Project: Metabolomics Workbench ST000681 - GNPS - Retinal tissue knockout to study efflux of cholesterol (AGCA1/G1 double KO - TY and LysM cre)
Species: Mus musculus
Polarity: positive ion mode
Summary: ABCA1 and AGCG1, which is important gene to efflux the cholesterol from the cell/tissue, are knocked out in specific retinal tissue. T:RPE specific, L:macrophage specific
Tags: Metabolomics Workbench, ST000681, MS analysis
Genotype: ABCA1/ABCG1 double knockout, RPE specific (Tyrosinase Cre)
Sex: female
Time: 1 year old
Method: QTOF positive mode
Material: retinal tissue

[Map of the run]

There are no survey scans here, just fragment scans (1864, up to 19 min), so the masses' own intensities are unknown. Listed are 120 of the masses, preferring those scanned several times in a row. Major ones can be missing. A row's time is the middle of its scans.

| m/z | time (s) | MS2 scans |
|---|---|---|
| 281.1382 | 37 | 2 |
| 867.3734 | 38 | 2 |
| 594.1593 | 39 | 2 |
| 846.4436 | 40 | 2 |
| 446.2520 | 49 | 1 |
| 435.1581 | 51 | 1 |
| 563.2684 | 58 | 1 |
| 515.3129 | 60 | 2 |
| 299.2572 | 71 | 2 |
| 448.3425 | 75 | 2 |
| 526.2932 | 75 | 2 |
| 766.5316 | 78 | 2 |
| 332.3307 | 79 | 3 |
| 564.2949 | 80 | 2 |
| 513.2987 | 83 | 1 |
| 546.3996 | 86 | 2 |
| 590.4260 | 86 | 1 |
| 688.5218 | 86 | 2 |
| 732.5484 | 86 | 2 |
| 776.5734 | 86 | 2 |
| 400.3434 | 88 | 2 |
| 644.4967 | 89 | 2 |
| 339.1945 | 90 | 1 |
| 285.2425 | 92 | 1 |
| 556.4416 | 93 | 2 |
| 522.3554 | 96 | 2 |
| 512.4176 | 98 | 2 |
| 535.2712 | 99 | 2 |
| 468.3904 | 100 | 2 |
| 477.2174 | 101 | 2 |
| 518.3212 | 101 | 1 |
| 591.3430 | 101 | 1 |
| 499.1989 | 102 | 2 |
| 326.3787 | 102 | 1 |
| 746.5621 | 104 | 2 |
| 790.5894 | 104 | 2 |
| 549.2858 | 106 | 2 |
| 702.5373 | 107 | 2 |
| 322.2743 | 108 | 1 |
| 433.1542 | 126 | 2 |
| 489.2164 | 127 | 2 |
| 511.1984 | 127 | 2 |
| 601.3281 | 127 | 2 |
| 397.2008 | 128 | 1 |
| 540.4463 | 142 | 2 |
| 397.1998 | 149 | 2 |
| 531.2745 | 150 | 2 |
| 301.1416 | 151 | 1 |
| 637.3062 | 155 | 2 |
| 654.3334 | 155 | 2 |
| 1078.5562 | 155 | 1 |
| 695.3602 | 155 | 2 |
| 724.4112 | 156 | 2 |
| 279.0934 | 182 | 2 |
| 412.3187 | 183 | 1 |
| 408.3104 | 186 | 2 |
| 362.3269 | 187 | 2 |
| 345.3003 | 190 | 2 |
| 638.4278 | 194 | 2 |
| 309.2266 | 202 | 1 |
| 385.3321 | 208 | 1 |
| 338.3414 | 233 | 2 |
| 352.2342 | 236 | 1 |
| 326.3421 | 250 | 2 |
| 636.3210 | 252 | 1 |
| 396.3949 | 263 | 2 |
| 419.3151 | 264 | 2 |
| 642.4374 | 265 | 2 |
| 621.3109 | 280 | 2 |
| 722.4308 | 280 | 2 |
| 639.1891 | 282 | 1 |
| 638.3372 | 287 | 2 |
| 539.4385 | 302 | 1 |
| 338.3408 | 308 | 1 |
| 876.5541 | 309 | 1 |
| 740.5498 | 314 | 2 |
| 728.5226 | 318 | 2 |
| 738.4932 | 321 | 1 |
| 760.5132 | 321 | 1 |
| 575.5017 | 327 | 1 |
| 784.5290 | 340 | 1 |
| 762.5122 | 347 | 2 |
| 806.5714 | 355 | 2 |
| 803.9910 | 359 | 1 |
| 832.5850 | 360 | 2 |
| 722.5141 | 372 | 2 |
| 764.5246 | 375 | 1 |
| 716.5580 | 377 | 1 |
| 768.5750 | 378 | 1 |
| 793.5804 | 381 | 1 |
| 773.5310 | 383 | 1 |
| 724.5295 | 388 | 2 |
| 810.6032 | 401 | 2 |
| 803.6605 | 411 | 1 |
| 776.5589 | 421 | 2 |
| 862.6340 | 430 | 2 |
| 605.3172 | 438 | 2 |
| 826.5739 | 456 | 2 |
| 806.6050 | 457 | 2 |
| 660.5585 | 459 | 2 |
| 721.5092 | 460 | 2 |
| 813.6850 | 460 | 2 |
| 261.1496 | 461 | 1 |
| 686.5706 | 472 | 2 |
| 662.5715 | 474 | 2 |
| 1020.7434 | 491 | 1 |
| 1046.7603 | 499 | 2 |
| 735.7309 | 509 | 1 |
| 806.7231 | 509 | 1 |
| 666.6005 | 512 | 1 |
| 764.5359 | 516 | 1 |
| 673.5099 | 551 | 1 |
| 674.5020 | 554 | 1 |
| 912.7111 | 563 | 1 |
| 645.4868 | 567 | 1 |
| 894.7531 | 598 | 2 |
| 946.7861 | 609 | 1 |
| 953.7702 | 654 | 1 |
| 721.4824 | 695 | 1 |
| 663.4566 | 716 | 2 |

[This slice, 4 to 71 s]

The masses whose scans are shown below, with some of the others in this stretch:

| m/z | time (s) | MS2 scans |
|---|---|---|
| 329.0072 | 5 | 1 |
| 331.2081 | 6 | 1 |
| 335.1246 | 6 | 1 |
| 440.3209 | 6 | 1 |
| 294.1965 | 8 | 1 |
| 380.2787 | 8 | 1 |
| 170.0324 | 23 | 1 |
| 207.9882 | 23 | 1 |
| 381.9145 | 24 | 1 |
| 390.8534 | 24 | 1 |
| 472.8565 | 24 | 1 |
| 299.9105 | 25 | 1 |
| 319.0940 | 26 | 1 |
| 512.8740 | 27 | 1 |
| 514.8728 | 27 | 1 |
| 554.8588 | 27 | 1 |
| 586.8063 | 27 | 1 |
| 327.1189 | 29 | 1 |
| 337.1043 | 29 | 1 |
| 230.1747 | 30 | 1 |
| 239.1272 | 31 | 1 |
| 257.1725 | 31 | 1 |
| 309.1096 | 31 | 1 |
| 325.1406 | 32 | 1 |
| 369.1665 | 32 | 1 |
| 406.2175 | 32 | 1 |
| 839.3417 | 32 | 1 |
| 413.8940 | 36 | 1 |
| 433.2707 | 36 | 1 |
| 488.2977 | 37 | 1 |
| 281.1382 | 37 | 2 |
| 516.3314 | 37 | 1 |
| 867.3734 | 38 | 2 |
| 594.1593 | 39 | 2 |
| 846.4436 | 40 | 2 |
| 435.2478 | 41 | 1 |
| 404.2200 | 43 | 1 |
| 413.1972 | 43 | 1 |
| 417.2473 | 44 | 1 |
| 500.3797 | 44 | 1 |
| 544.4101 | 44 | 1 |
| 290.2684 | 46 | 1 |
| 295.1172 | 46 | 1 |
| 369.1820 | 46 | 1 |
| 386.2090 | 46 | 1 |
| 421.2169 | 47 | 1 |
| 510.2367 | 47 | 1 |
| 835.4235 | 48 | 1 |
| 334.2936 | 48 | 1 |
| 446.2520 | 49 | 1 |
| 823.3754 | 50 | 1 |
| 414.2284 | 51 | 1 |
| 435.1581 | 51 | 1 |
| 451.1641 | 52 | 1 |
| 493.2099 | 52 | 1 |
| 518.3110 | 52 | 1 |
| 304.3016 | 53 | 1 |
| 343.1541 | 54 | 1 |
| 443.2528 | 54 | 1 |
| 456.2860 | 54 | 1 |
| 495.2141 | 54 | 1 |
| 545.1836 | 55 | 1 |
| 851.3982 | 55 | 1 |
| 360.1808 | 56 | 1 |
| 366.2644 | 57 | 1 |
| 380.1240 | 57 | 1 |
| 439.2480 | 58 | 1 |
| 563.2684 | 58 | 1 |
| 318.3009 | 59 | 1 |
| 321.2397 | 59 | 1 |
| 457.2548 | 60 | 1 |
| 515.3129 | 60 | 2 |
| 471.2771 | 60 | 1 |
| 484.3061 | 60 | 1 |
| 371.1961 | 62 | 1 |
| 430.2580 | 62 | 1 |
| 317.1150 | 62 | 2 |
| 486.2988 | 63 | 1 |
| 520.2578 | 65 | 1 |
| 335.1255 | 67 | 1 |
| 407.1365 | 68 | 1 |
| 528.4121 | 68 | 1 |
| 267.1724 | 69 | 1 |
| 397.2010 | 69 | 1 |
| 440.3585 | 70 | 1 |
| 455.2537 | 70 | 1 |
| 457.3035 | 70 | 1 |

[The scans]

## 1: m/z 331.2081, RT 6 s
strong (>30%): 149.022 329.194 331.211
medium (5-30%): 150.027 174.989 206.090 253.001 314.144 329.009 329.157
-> Not annotated.

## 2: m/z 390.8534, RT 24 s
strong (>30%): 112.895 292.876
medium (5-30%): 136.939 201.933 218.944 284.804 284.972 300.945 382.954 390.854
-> Likely inorganic or metal-containing ion. (p = 0.80)

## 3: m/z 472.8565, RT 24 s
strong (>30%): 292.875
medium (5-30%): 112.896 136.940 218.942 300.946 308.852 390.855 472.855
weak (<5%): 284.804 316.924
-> Likely inorganic or metal-containing ion. (p = 0.80)

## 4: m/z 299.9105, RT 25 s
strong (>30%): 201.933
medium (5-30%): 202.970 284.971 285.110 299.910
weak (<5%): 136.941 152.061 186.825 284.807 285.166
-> Likely inorganic or metal-containing ion. (p = 0.80)

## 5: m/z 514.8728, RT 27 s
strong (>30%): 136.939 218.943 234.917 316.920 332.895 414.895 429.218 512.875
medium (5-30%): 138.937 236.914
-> Likely inorganic or metal-containing ion. (p = 0.80)

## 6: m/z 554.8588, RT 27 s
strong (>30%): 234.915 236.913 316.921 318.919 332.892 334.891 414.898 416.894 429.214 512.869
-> Likely inorganic or metal-containing ion. (p = 0.65)

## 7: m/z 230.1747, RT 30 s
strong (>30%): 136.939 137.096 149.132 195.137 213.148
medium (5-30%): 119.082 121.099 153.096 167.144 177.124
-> Ion C12H24NO3+, likely [M+NH4]+ of C12H20O3; structure open. (p = 0.91). Class: Lactones.
Peak formulas, by exact mass: m/z 137.096 C9H13O+ | m/z 149.132 C11H17+ | m/z 167.144 C11H19O+ | m/z 195.137 C12H19O2+ | m/z 213.148 C12H21O3+

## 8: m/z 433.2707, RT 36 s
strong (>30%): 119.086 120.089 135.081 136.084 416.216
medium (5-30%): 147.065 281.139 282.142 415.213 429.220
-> Small ions: 135.081 C9H11O+, 119.086 C9H11+.

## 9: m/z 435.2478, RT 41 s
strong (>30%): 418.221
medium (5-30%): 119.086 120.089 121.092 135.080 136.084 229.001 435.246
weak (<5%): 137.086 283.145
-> Candidate ion formulas, none certain: C21H36N2NaO6+, score 0.66. If right, neutral C21H36N2O6, [M+Na]+. If C21H36N2NaO6+: assigned ions: 418.221 C21H33NNaO6+, 135.080 C9H11O+, 119.086 C9H11+. Neutral losses: NH3 to 418.221.

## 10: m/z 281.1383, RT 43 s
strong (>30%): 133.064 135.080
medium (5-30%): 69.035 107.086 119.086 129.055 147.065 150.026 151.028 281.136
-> Composition C15H21O5+; not identified further. (p = 0.99).
Peak formulas, by exact mass: m/z 107.086 C8H11+ | m/z 119.086 C9H11+ | m/z 129.055 C6H9O3+ | m/z 133.064 C9H9O+ | m/z 135.080 C9H11O+ | m/z 147.065 C6H11O4+ | m/z 281.136 precursor

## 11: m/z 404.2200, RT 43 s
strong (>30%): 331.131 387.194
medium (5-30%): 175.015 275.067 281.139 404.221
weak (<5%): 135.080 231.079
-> Likely metal adduct ion. (p = 0.57)

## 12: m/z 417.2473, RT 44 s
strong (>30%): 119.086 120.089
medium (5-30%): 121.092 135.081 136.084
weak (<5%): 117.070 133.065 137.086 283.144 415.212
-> Small ions: 135.081 C9H11O+, 119.086 C9H11+.

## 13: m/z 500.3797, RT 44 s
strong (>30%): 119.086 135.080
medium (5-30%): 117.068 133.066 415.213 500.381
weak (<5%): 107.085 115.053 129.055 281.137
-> Small ions: 135.080 C9H11O+, 119.086 C9H11+.

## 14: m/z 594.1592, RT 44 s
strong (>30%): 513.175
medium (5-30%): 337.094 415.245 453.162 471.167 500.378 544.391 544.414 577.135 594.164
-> Candidate ion formulas, none certain: C31H32NO7S2+, score 0.08.

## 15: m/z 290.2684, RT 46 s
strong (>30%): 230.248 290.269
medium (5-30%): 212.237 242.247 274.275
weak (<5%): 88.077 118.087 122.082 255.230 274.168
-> Composition C16H36NO3+; not identified further. (p = 0.95).
Possible structures for C16H36NO3 [M]+ (probability): 0.20 dodecyl-hydroxy-bis(2-hydroxyethyl)azanium, CCCCCCCCCCCC[N+](O)(CCO)CCO | 0.80 something else
Peak formulas, by exact mass: m/z 118.087 C5H12NO2+ | m/z 122.082 C4H12NO3+ | m/z 212.237 C14H30N+ | m/z 230.248 C14H32NO+ | m/z 242.247 C15H32NO+ | m/z 255.230 C16H31O2+ | m/z 290.269 precursor

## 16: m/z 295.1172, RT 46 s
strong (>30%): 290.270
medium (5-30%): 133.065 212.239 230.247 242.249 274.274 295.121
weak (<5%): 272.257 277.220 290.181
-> Ion formula probably C15H19O6+. A better scan would help confirm this. Some main peaks are unassigned, so the spectrum may be mixed.

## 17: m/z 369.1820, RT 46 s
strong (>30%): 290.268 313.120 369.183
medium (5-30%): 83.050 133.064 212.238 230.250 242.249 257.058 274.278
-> Ion formula probably C21H25N2O4+. A better scan would help confirm this. Some main peaks are unassigned, so the spectrum may be mixed.

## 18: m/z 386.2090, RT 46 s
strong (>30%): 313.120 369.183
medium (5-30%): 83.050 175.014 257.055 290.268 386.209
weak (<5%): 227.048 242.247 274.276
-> Ion formula probably C19H33NO5P+. (p = 0.57).
Peak formulas, by exact mass: m/z 313.120 C15H22O5P+ | m/z 369.183 C19H30O5P+ | m/z 386.209 precursor

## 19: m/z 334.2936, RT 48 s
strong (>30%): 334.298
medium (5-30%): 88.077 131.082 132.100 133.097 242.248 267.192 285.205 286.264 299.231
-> Small ions: 133.097 C5H13N2O2+.

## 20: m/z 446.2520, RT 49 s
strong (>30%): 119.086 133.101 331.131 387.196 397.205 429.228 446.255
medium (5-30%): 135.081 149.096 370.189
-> Small ions: 149.096 C10H13O+, 133.101 C10H13+.

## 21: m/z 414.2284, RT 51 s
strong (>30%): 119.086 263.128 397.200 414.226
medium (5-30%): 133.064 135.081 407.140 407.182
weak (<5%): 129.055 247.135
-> Composition C24H32NO5+; not identified further. (p = 0.99).
Peak formulas, by exact mass: m/z 119.086 C9H11+ | m/z 129.055 C6H9O3+ | m/z 133.064 C9H9O+ | m/z 135.081 C9H11O+ | m/z 263.128 C15H19O4+ | m/z 397.200 C24H29O5+ | m/z 414.226 precursor

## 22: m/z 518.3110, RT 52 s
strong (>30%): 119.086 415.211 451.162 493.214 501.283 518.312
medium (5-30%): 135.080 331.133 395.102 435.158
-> Neutral losses: NH3 to 501.283. Small ions: 119.086 C9H11+.

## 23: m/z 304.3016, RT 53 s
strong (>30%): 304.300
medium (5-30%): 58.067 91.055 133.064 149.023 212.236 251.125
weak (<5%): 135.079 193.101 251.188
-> Ion formula probably C21H38N+.

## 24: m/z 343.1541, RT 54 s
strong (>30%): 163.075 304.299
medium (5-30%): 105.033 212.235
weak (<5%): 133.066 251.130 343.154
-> Tentatively Di(propylene glycol) dibenzoate, CC(COCC(C)OC(=O)c1ccccc1)OC(=O)c1ccccc1 (C20H22O5, [M+H]+). A better scan would help confirm this. (p = 0.63).
Possible structures for C20H22O5 [M+H]+ (probability): 0.63 Di(propylene glycol) dibenzoate, CC(COCC(C)OC(=O)c1ccccc1)OC(=O)c1ccccc1 | 0.04 2-(2-benzoyloxypropoxy)propyl benzoate, CC(COC(=O)c1ccccc1)OCC(C)OC(=O)c1ccccc1 | 0.33 something else
Peak formulas, by exact mass: m/z 105.033 C7H5O+ | m/z 163.075 C10H11O2+ | m/z 343.154 precursor

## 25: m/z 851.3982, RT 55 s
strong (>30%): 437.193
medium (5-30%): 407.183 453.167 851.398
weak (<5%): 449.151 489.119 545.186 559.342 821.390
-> Ion formula probably C48H60NaO12+. (p = 0.51).
Peak formulas, by exact mass: m/z 437.193 C24H30NaO6+ | m/z 821.390 C47H58NaO11+ | m/z 851.398 precursor

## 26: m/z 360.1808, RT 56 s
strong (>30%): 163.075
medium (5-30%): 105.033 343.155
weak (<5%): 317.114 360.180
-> Appears at about the same time as scan 24, and the two masses fit one molecule, C20H22O5, as [M+H]+ there and [M+NH4]+ here. [M+NH4]+ of C20H22O5; a weak lead is Di(propylene glycol) dibenzoate, CC(COCC(C)OC(=O)c1ccccc1)OC(=O)c1ccccc1 or something close to it. (p = 0.58).
Possible structures for C20H22O5 [M+NH4]+ (probability): 0.40 Di(propylene glycol) dibenzoate, CC(COCC(C)OC(=O)c1ccccc1)OC(=O)c1ccccc1 | 0.08 3-(3-benzoyloxypropoxy)propyl benzoate, O=C(OCCCOCCCOC(=O)c1ccccc1)c1ccccc1 | 0.04 2-(2-benzoyloxypropoxy)propyl benzoate, CC(COC(=O)c1ccccc1)OCC(C)OC(=O)c1ccccc1 | 0.03 2-(1-benzoyloxypropan-2-yloxy)propyl benzoate, CC(COC(=O)c1ccccc1)OC(C)COC(=O)c1ccccc1 | 0.45 something else
Peak formulas, by exact mass: m/z 105.033 C7H5O+ | m/z 163.075 C10H11O2+ | m/z 343.155 C20H23O5+ | m/z 360.180 precursor

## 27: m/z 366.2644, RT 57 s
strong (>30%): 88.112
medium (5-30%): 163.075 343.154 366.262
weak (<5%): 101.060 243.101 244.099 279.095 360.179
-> Candidate ion formulas, none certain: C21H36NO4+, score 0.77. If C21H36NO4+: assigned ions: 163.075 C10H11O2+, 88.112 C5H14N+.

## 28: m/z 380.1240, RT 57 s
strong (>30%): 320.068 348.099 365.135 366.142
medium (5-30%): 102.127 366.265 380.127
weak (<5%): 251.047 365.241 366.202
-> Ion formula probably C20H18N3O5+. Some main peaks are unassigned, so the spectrum may be mixed.

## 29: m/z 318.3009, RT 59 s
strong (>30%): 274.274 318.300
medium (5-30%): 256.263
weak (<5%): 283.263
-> Composition C18H40NO3+; not identified further. (p = 1.00).
Peak formulas, by exact mass: m/z 256.263 C16H34NO+ | m/z 274.274 C16H36NO2+ | m/z 318.300 precursor

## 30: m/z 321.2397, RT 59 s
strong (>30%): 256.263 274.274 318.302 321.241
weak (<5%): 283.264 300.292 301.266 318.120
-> Ion formula probably C18H34NaO3+. Another ion of the same compound would help confirm this. Some main peaks are unassigned, so the spectrum may be mixed.

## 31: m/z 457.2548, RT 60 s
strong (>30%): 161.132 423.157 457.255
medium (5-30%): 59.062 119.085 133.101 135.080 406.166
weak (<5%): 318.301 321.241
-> Small ions: 161.132 C12H17+, 133.101 C10H13+, 119.085 C9H11+.

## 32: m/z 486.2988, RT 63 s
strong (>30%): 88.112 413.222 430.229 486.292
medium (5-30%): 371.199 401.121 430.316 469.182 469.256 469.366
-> Small ions: 88.112 C5H14N+.

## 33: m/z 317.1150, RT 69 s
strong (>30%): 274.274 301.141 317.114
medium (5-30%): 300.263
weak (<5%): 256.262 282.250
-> Composition C16H22KO4+; not identified further. A better scan would help confirm this. Some main peaks are unassigned, so the spectrum may be mixed.

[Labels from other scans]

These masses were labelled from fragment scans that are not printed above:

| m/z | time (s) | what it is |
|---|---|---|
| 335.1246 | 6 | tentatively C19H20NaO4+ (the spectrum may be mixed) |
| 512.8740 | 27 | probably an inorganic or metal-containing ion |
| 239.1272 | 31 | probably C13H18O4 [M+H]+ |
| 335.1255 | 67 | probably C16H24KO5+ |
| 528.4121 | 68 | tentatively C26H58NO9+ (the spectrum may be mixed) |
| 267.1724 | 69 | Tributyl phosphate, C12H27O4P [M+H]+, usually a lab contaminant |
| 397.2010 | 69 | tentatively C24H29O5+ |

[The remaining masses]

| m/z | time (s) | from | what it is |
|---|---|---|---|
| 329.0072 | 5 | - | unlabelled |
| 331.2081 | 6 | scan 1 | unlabelled |
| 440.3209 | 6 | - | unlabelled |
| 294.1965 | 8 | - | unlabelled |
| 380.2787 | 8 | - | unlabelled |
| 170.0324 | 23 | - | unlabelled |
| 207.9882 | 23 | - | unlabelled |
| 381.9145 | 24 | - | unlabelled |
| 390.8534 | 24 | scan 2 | probably an inorganic or metal-containing ion |
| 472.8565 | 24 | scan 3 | probably an inorganic or metal-containing ion |
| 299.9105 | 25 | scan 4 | probably an inorganic or metal-containing ion |
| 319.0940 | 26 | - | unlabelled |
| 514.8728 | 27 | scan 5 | probably an inorganic or metal-containing ion |
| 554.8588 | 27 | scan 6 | probably an inorganic or metal-containing ion |
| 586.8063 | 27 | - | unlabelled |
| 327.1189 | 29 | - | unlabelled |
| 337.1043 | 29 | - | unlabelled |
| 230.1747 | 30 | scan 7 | probably C12H20O3 [M+NH4]+ |
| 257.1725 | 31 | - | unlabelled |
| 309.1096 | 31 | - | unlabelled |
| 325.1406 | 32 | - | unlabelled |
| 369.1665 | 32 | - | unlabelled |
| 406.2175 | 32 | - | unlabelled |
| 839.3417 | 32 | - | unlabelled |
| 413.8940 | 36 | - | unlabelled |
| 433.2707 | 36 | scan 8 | unlabelled |
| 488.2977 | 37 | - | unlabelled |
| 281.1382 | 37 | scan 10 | C15H21O5+ |
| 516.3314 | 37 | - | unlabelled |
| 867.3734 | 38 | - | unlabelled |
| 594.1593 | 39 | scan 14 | unlabelled |
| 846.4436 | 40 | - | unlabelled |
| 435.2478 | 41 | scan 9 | unlabelled |
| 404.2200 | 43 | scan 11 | probably a metal adduct ion |
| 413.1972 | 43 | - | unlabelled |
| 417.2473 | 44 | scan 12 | unlabelled |
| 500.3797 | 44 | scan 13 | unlabelled |
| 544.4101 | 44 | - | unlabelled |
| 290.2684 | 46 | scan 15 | C16H36NO3+ |
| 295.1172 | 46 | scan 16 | tentatively C15H19O6+ (the spectrum may be mixed) |
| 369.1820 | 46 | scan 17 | tentatively C21H25N2O4+ (the spectrum may be mixed) |
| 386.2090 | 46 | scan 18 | tentatively C19H33NO5P+ |
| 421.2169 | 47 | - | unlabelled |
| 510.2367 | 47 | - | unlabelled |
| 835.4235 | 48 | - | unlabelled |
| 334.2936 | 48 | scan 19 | unlabelled |
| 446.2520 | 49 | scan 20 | unlabelled |
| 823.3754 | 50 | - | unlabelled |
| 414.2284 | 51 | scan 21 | C24H32NO5+ |
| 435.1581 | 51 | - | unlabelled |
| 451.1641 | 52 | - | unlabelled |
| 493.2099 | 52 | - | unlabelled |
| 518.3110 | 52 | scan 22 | unlabelled |
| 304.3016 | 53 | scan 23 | tentatively C21H38N+ |
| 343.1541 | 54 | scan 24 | tentatively Di(propylene glycol) dibenzoate, C20H22O5 [M+H]+, usually a lab contaminant |
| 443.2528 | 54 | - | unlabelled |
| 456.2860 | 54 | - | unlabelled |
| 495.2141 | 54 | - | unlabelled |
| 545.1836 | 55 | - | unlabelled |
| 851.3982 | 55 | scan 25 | tentatively C48H60NaO12+ |
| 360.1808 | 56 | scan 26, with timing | probably [M+NH4]+ of the molecule that gives 343.1541 (tentatively Di(propylene glycol) dibenzoate), usually a lab contaminant |
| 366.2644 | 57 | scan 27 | unlabelled |
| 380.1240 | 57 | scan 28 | tentatively C20H18N3O5+ (the spectrum may be mixed) |
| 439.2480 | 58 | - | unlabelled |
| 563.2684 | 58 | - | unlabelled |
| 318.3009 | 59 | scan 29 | C18H40NO3+ |
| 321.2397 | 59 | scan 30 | tentatively C18H34NaO3+ (the spectrum may be mixed) |
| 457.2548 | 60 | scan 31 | unlabelled |
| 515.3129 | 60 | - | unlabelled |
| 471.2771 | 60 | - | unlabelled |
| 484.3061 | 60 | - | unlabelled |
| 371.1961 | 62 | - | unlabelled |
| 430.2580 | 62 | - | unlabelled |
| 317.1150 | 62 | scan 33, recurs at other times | probably C16H22KO4+ (the spectrum may be mixed) (perhaps background, or a peak's tail) |
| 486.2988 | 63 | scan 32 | unlabelled |
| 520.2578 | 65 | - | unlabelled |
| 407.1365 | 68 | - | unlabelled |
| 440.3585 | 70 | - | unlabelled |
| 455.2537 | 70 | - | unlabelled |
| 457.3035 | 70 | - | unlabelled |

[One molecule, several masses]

- At 54 s, 2 masses probably come from one molecule, tentatively Di(propylene glycol) dibenzoate (C20H22O5), usually a lab contaminant: 343.1541 [M+H]+ and 360.1808 [M+NH4]+.